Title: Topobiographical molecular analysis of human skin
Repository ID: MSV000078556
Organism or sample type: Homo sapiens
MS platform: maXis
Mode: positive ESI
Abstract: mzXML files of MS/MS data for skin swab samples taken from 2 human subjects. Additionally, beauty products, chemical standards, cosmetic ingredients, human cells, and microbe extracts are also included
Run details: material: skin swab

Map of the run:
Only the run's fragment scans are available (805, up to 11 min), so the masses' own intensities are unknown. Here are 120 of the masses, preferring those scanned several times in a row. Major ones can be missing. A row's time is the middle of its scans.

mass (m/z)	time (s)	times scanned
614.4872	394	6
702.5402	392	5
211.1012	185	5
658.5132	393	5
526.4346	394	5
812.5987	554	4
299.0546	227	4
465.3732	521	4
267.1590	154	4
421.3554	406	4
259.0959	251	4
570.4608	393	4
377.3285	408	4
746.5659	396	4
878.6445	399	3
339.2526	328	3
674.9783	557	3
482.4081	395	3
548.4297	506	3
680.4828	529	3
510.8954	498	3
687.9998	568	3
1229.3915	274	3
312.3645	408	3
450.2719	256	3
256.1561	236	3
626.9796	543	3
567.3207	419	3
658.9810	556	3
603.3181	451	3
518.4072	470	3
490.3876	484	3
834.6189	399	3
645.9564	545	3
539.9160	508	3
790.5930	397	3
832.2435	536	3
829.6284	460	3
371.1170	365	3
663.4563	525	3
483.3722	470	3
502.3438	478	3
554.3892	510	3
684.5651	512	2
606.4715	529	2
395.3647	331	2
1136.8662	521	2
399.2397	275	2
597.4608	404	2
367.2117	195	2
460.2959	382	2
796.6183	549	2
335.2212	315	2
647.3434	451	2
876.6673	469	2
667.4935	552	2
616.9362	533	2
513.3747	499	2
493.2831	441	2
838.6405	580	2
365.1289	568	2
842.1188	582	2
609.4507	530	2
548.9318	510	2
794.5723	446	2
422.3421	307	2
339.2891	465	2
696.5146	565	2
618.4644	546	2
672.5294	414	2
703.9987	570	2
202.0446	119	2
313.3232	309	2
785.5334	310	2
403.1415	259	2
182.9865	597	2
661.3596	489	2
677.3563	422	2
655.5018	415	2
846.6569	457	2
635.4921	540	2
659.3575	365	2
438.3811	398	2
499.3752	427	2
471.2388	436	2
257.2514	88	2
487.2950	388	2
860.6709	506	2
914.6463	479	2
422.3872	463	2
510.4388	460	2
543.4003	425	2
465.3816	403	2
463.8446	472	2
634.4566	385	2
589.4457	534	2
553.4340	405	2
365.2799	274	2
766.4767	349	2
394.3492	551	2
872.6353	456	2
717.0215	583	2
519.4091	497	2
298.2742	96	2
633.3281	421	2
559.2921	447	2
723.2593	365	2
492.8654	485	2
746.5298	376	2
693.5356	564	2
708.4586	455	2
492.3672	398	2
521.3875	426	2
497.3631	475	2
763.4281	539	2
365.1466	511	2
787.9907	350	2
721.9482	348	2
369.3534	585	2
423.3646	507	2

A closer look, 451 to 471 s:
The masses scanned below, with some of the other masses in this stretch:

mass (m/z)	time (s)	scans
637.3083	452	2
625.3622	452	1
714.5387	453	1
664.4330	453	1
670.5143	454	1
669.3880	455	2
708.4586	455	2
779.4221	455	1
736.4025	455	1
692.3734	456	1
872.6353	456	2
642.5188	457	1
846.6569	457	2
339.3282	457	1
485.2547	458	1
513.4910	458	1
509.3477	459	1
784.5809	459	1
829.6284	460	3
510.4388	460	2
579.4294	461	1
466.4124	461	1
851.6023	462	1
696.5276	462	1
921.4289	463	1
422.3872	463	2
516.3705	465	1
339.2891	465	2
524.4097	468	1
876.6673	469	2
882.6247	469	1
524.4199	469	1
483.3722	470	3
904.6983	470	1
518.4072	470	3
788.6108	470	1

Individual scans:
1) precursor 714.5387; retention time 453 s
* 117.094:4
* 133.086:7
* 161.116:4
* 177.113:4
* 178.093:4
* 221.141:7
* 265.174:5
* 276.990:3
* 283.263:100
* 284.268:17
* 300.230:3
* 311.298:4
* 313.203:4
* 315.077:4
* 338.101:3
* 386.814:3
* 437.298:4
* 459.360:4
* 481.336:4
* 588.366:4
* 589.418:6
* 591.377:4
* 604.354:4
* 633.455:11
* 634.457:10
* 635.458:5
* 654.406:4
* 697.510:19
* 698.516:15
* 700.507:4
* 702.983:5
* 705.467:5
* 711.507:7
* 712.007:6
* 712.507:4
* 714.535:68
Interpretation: [M+NH4]+ of C36H72O12; a weak lead is CCCCCCCCCCCCCCCC(=O)OCCOCCOCCOCCOCCOCCOCCOCCOCCOCCO or something close to it. This scan alone may not settle the call.
Assigned peaks: 714.535 C36H76NO12+ precursor | 697.510 C36H73O12+ (NH3 lost) | 633.455 C34H65O10+ | 481.336 C24H49O9+ | 283.263 C18H35O2+ | 161.116 C8H17O3+ | 133.086 C6H13O3+

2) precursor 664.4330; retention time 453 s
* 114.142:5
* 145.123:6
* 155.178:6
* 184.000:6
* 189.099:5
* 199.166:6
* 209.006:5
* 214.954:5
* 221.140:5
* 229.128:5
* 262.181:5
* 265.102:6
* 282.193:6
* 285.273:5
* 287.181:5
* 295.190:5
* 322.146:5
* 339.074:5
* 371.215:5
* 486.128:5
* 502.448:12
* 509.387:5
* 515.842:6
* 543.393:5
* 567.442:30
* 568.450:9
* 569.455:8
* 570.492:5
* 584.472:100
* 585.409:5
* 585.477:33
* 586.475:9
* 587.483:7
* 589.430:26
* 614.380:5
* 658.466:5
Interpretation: Best ion formula, uncertain: C30H66NO12S+. This ion alone may not settle the call.

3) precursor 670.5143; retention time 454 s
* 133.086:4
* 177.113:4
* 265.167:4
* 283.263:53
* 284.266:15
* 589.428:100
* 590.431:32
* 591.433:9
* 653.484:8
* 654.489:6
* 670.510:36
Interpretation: [M+NH4]+ of C34H68O11; a weak lead is CCCCCCCCCCCCCCCC(=O)OCCOCCOCCOCCOCCOCCOCCOCCOCCO or something close to it. This scan alone may not settle the call.
Assigned peaks: 670.510 C34H72NO11+ precursor | 653.484 C34H69O11+ (NH3 lost) | 589.428 C32H61O9+ | 283.263 C18H35O2+

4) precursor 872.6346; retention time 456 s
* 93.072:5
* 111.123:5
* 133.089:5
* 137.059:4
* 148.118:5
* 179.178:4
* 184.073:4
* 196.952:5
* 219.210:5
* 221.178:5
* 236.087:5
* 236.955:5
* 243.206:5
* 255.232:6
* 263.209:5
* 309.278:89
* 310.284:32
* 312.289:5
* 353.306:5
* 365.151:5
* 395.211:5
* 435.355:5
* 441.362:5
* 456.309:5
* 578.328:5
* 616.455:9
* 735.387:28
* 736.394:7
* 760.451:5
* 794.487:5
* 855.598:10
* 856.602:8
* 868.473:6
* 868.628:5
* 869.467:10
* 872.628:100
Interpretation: Ion C44H90NO15+, likely [M+NH4]+ of C44H86O15; structure open. This scan alone may not settle the call.
Assigned peaks: 872.628 C44H90NO15+ precursor | 856.602 C43H86NO15+ (CH4 lost) | 855.598 C44H87O15+ (NH3 lost) | 309.278 C20H37O2+ | 255.232 C16H31O2+ | 219.210 C16H27+ | 179.178 C13H23+ | 137.059 C8H9O2+
Chance of each structure for C44H86O15 [M+NH4]+: CCCCCCCCC=CCCCCCCCC(=O)OCCOCCOCCOCCOCCOCCOCCOCCOCCOCCOCCOCCOCCO (in silico) (14%) | something else (86%)

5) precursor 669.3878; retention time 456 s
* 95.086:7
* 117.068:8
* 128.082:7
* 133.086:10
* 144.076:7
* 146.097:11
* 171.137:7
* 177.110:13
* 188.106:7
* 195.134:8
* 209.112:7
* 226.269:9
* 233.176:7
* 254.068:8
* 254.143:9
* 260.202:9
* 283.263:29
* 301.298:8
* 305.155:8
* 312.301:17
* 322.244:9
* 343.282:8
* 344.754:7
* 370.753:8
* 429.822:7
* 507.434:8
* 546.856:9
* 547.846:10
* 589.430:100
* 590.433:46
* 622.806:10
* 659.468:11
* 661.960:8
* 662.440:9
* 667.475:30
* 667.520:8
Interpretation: [M+Na]+ of C30H62O12S; a weak lead is CCCCCCCCCCCCCCOCCOCCOCCOCCOCCOCCOCCOCCOS(=O)(=O)O or something close to it. This scan alone may not settle the call.
Assigned peaks: 589.430 C30H62NaO9+ (SO3 lost) | 343.282 C20H39O4+ | 283.263 C18H35O2+ | 233.176 C12H25O4+ | 195.134 C10H20NaO2+ | 177.110 C8H17O4+ | 171.137 C10H19O2+ | 133.086 C6H13O3+ | 95.086 C7H11+

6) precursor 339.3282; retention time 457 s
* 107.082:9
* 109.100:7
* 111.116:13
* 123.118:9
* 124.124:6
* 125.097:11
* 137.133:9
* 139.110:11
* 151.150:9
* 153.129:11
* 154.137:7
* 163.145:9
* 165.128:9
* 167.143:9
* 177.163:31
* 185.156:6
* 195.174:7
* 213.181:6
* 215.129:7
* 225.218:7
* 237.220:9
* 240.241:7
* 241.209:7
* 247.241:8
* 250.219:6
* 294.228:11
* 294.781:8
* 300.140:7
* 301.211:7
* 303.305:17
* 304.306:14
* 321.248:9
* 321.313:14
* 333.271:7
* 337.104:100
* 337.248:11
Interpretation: Best ion formula, uncertain: C22H43O2+. This scan alone may not settle the call. Much of the strong signal is not assigned to this ion.

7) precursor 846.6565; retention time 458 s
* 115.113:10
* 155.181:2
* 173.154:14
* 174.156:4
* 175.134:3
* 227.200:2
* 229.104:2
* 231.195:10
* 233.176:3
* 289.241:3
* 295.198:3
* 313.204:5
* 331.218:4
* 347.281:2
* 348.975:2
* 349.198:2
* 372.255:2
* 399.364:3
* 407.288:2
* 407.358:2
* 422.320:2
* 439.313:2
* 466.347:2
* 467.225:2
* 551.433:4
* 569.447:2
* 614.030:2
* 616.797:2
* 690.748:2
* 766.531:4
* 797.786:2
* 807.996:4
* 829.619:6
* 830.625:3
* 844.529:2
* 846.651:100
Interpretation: Best ion formula, uncertain: C43H92NO14+. This scan alone may not settle the call.
Assigned peaks: 846.651 C43H92NO14+ precursor | 830.625 C42H88NO14+ (CH4 lost) | 829.619 C43H89O14+ (NH3 lost) | 407.288 C28H39O2+ | 399.364 C28H47O+ | 372.255 C23H34NO3+ | 349.198 C20H29O5+ | 231.195 C13H27O3+ | 229.104 C11H17O5+ | 227.200 C14H27O2+ | 173.154 C10H21O2+

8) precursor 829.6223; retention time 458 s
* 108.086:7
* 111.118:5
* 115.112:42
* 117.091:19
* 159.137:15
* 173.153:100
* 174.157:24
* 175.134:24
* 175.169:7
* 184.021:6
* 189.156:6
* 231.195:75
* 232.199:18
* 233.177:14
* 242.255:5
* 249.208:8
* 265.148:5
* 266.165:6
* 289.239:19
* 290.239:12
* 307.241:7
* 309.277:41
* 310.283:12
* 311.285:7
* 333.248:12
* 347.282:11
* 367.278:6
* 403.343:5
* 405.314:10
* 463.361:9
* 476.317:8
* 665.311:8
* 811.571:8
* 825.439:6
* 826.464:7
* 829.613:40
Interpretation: Ion C43H89O14+, likely [M+H]+ of C43H88O14; structure open. Likely class: Organooxygen compounds. This scan alone may not settle the call.
Assigned peaks: 829.613 C43H89O14+ precursor | 463.361 C25H51O7+ | 405.314 C29H41O+ | 403.343 C23H47O5+ | 367.278 C22H39O4+ | 309.277 C20H37O2+ | 307.241 C23H31+ | 289.239 C16H33O4+ | 231.195 C13H27O3+ | 175.169 C10H23O2+ | 175.134 C9H19O3+ | 173.153 C10H21O2+ | 159.137 C9H19O2+ | 117.091 C6H13O2+ | 115.112 C7H15O+
Chance of each structure for C43H88O14 [M+H]+: CCCCOC(C)COC(C)COC(C)COC(C)COC(C)COC(C)COC(C)COC(C)COC(C)COC(C)COC(C)COC(C)COC(C)CO (15%) | CCCCOCC(C)OCC(C)OCC(C)OCC(C)OCC(C)OCC(C)OCC(C)OCC(C)OCC(C)OCC(C)OCC(C)OCC(C)OCC(C)O (in silico) (6%) | CCCCOCCCOCCCOCCCOCCCOCCCOCCCOCCCOCCCOCCCOCCCOCCCOCCCOCCCO (4%) | something else (75%)

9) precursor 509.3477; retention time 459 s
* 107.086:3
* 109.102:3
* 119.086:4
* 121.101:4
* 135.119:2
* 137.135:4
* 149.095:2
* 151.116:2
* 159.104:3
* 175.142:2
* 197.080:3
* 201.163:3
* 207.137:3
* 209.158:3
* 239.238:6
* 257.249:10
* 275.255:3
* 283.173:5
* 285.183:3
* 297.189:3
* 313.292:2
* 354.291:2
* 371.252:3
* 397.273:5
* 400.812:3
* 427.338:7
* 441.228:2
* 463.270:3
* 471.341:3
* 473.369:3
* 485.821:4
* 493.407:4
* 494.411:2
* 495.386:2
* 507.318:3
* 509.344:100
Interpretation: Best ion formula, uncertain: C27H50NaO7+.
Assigned peaks: 509.344 C27H50NaO7+ precursor | 371.252 C24H35O3+ | 297.189 C13H29O7+ | 283.173 C12H27O7+ | 275.255 C16H35O3+ | 257.249 C16H33O2+ | 239.238 C16H31O+ | 207.137 C13H19O2+ | 201.163 C15H21+ | 197.080 C10H13O4+ | 121.101 C9H13+ | 119.086 C9H11+ | 109.102 C8H13+ | 107.086 C8H11+

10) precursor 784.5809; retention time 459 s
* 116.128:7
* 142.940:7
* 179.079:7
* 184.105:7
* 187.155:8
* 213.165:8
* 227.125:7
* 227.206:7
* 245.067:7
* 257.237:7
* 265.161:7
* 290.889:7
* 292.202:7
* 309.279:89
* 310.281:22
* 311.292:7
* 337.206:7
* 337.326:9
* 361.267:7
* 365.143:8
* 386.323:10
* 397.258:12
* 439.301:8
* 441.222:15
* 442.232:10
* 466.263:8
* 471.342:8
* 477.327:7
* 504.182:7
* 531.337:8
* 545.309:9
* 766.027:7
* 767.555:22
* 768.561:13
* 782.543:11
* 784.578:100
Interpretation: Ion C40H82NO13+, likely [M+NH4]+ of C40H78O13; structure open. This scan alone may not settle the call.
Assigned peaks: 784.578 C40H82NO13+ precursor | 767.555 C40H79O13+ (NH3 lost) | 545.309 C24H49O13+ | 531.337 C24H51O12+ | 397.258 C22H37O6+ | 386.323 C22H44NO4+ | 365.143 C15H25O10+ | 311.292 C20H39O2+ | 309.279 C20H37O2+ | 292.202 C21H26N+ | 265.161 C12H25O6+ | 227.125 C12H19O4+
Chance of each structure for C40H78O13 [M+NH4]+: CCCCCCCCC=CCCCCCCCC(=O)OCCOCCOCCOCCOCCOCCOCCOCCOCCOCCOCCO (in silico) (15%) | something else (85%)

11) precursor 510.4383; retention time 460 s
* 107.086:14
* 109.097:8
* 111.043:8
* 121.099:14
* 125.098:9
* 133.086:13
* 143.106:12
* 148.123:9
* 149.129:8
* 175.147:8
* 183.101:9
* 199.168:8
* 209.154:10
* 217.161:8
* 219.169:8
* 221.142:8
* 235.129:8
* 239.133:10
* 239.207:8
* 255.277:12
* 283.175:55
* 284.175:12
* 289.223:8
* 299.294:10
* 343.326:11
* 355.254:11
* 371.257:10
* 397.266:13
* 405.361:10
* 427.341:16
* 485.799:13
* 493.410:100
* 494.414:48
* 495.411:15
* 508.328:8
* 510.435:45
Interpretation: [M+NH4]+ of C27H56O7; a weak lead is CCCCCCCCCCCCCCCOCCOCCOCCOCCOCCOCCO or something close to it. Likely class: Organooxygen compounds. This scan alone may not settle the call.
Assigned peaks: 510.435 C27H60NO7+ precursor | 493.410 C27H57O7+ (NH3 lost) | 283.175 C12H27O7+ | 209.154 C13H21O2+ | 199.168 C12H23O2+ | 183.101 C10H15O3+ | 175.147 C13H19+ | 143.106 C8H15O2+ | 121.099 C9H13+ | 111.043 C6H7O2+ | 107.086 C8H11+

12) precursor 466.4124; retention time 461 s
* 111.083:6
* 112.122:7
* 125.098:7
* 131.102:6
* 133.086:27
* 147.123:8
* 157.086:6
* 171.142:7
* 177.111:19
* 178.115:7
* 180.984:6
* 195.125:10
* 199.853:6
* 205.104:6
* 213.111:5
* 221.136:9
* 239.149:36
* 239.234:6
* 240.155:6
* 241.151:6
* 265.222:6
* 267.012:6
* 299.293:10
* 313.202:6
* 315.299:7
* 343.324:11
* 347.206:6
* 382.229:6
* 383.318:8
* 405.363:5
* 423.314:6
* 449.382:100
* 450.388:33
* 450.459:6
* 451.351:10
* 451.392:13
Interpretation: Ion C25H56NO6+, likely [M+NH4]+ of C25H52O6; structure open.
Assigned peaks: 449.382 C25H53O6+ (NH3 lost) | 239.234 C16H31O+ | 239.149 C10H23O6+ | 205.104 C9H17O5+ | 157.086 C8H13O3+
Chance of each structure for C25H52O6 [M+NH4]+: CCCCCCCCCCCCCCCOCCOCCOCCOCCOCCO (45%) | CC(C)CCCC(C)CCCC(C)CCOCCOCCOCCOCCOCCO (7%) | something else (48%)

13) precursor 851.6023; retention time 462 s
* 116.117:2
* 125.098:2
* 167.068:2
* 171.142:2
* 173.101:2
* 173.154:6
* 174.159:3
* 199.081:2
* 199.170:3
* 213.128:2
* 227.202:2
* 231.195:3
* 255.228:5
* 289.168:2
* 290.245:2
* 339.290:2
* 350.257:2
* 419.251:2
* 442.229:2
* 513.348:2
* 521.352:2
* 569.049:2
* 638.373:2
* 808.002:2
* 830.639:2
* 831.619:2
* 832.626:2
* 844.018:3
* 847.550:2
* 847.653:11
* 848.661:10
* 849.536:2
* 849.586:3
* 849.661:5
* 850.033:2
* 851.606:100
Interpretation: The ion is C43H88NaO14+. This ion alone may not settle the call.

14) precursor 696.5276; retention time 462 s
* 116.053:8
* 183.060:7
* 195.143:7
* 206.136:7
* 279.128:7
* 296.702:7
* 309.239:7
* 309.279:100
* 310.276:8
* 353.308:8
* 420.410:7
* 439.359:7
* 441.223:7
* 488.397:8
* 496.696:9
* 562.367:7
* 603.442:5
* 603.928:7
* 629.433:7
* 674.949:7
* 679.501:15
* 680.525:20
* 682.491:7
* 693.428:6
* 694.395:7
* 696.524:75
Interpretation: [M+NH4]+ of C36H70O11; a weak lead is CCCCCCCCC=CCCCCCCCC(=O)OCCOCCOCCOCCOCCOCCOCCOCCOCCO or something close to it. Likely class: Fatty Acyls. This scan alone may not settle the call.
Assigned peaks: 696.524 C36H74NO11+ precursor | 679.501 C36H71O11+ (NH3 lost) | 603.442 C33H63O9+ | 488.397 C27H54NO6+ | 310.276 C19H36NO2+ | 309.279 C20H37O2+ | 309.239 C19H33O3+ | 206.136 C9H20NO4+

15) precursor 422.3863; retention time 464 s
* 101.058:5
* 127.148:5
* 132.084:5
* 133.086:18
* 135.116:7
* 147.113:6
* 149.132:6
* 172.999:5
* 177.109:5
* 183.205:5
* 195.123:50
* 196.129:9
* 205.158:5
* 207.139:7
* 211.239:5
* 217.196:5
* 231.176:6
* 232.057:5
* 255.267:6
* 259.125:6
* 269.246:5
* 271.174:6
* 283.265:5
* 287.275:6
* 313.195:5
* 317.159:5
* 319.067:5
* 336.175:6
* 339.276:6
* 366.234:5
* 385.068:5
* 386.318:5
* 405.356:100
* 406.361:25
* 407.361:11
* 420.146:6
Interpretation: Best ion formula, uncertain: C23H52NO5+. This scan alone may not settle the call.
Assigned peaks: 405.356 C23H49O5+ (NH3 lost) | 217.196 C16H25+ | 211.239 C15H31+ | 205.158 C14H21O+ | 195.123 C8H19O5+ | 149.132 C11H17+ | 135.116 C10H15+ | 127.148 C9H19+ | 101.058 C5H9O2+
Chance of each structure for C23H48O5 [M+NH4]+: 2-[2-[2-(2-pentadecoxyethoxy)ethoxy]ethoxy]ethanol, CCCCCCCCCCCCCCCOCCOCCOCCOCCO (27%) | something else (73%)

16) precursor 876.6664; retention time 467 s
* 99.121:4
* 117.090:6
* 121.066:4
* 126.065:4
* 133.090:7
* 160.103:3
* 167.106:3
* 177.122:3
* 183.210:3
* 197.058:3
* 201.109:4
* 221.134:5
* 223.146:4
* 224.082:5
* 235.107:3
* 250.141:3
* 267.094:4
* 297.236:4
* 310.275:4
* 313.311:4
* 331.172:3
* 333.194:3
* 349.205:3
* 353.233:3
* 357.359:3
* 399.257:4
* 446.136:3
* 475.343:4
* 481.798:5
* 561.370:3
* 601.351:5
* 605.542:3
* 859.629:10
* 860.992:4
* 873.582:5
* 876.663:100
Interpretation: Best ion formula, uncertain: C44H94NO15+. This scan alone may not settle the call.
Assigned peaks: 876.663 C44H94NO15+ precursor | 859.629 C44H91O15+ (NH3 lost) | 475.343 C29H47O5+ | 399.257 C18H39O9+ | 331.172 C16H27O7+ | 313.311 C20H41O2+ | 310.275 C19H36NO2+ | 250.141 C14H20NO3+ | 223.146 C17H19+ | 221.134 C17H17+ | 201.109 C10H17O4+ | 197.058 C13H9O2+ | 183.210 C13H27+ | 167.106 C10H15O2+ | 117.090 C6H13O2+

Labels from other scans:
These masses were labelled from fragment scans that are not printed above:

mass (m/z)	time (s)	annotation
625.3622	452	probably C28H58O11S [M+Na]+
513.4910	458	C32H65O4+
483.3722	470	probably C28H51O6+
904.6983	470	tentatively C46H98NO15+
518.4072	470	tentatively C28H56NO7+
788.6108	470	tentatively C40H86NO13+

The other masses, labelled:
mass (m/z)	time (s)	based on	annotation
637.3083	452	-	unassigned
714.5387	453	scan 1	tentatively CCCCCCCCCCCCCCCC(=O)OCCOCCOCCOCCOCCOCCOCCOCCOCCOCCO or an isomer, C36H72O12 [M+NH4]+, usually a lab contaminant
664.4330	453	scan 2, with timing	probably [M+NH4]+ of the molecule that gives 669.3880 (C30H62O12S), usually a lab contaminant
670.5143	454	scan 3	tentatively CCCCCCCCCCCCCCCC(=O)OCCOCCOCCOCCOCCOCCOCCOCCOCCO or an isomer, C34H68O11 [M+NH4]+, usually a lab contaminant
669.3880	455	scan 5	tentatively CCCCCCCCCCCCCCOCCOCCOCCOCCOCCOCCOCCOCCOS(=O)(=O)O or an isomer, C30H62O12S [M+Na]+, usually a lab contaminant
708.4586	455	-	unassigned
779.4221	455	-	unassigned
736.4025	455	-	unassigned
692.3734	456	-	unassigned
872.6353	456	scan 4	probably C44H86O15 [M+NH4]+
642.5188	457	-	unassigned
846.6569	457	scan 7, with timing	probably [M+NH4]+ of the molecule that gives 829.6284 (C43H88O14)
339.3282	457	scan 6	tentatively C22H43O2+ (the spectrum may be mixed)
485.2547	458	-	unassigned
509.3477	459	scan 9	tentatively C27H50NaO7+
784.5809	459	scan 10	probably C40H78O13 [M+NH4]+
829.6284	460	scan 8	probably C43H88O14 [M+H]+
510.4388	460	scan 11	tentatively CCCCCCCCCCCCCCCOCCOCCOCCOCCOCCOCCO or an isomer, C27H56O7 [M+NH4]+, usually a lab contaminant
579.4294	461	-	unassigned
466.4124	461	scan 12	probably C25H52O6 [M+NH4]+
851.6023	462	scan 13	probably C43H88NaO14+
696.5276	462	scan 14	tentatively CCCCCCCCC=CCCCCCCCC(=O)OCCOCCOCCOCCOCCOCCOCCOCCOCCO or an isomer, C36H70O11 [M+NH4]+, usually a lab contaminant
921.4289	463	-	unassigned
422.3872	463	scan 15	tentatively C23H52NO5+
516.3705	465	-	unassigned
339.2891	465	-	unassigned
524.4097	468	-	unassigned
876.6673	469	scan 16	tentatively C44H94NO15+
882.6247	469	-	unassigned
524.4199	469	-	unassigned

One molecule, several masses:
- At 455 s, 2 masses probably come from one molecule, tentatively CCCCCCCCCCCCCCOCCOCCOCCOCCOCCOCCOCCOCCOS(=O)(=O)O or an isomer (C30H62O12S), usually a lab contaminant: 669.3880 [M+Na]+ and 664.4330 [M+NH4]+.
- At 460 s, 2 masses probably come from one molecule, C43H88O14: 829.6284 [M+H]+ and 846.6569 [M+NH4]+.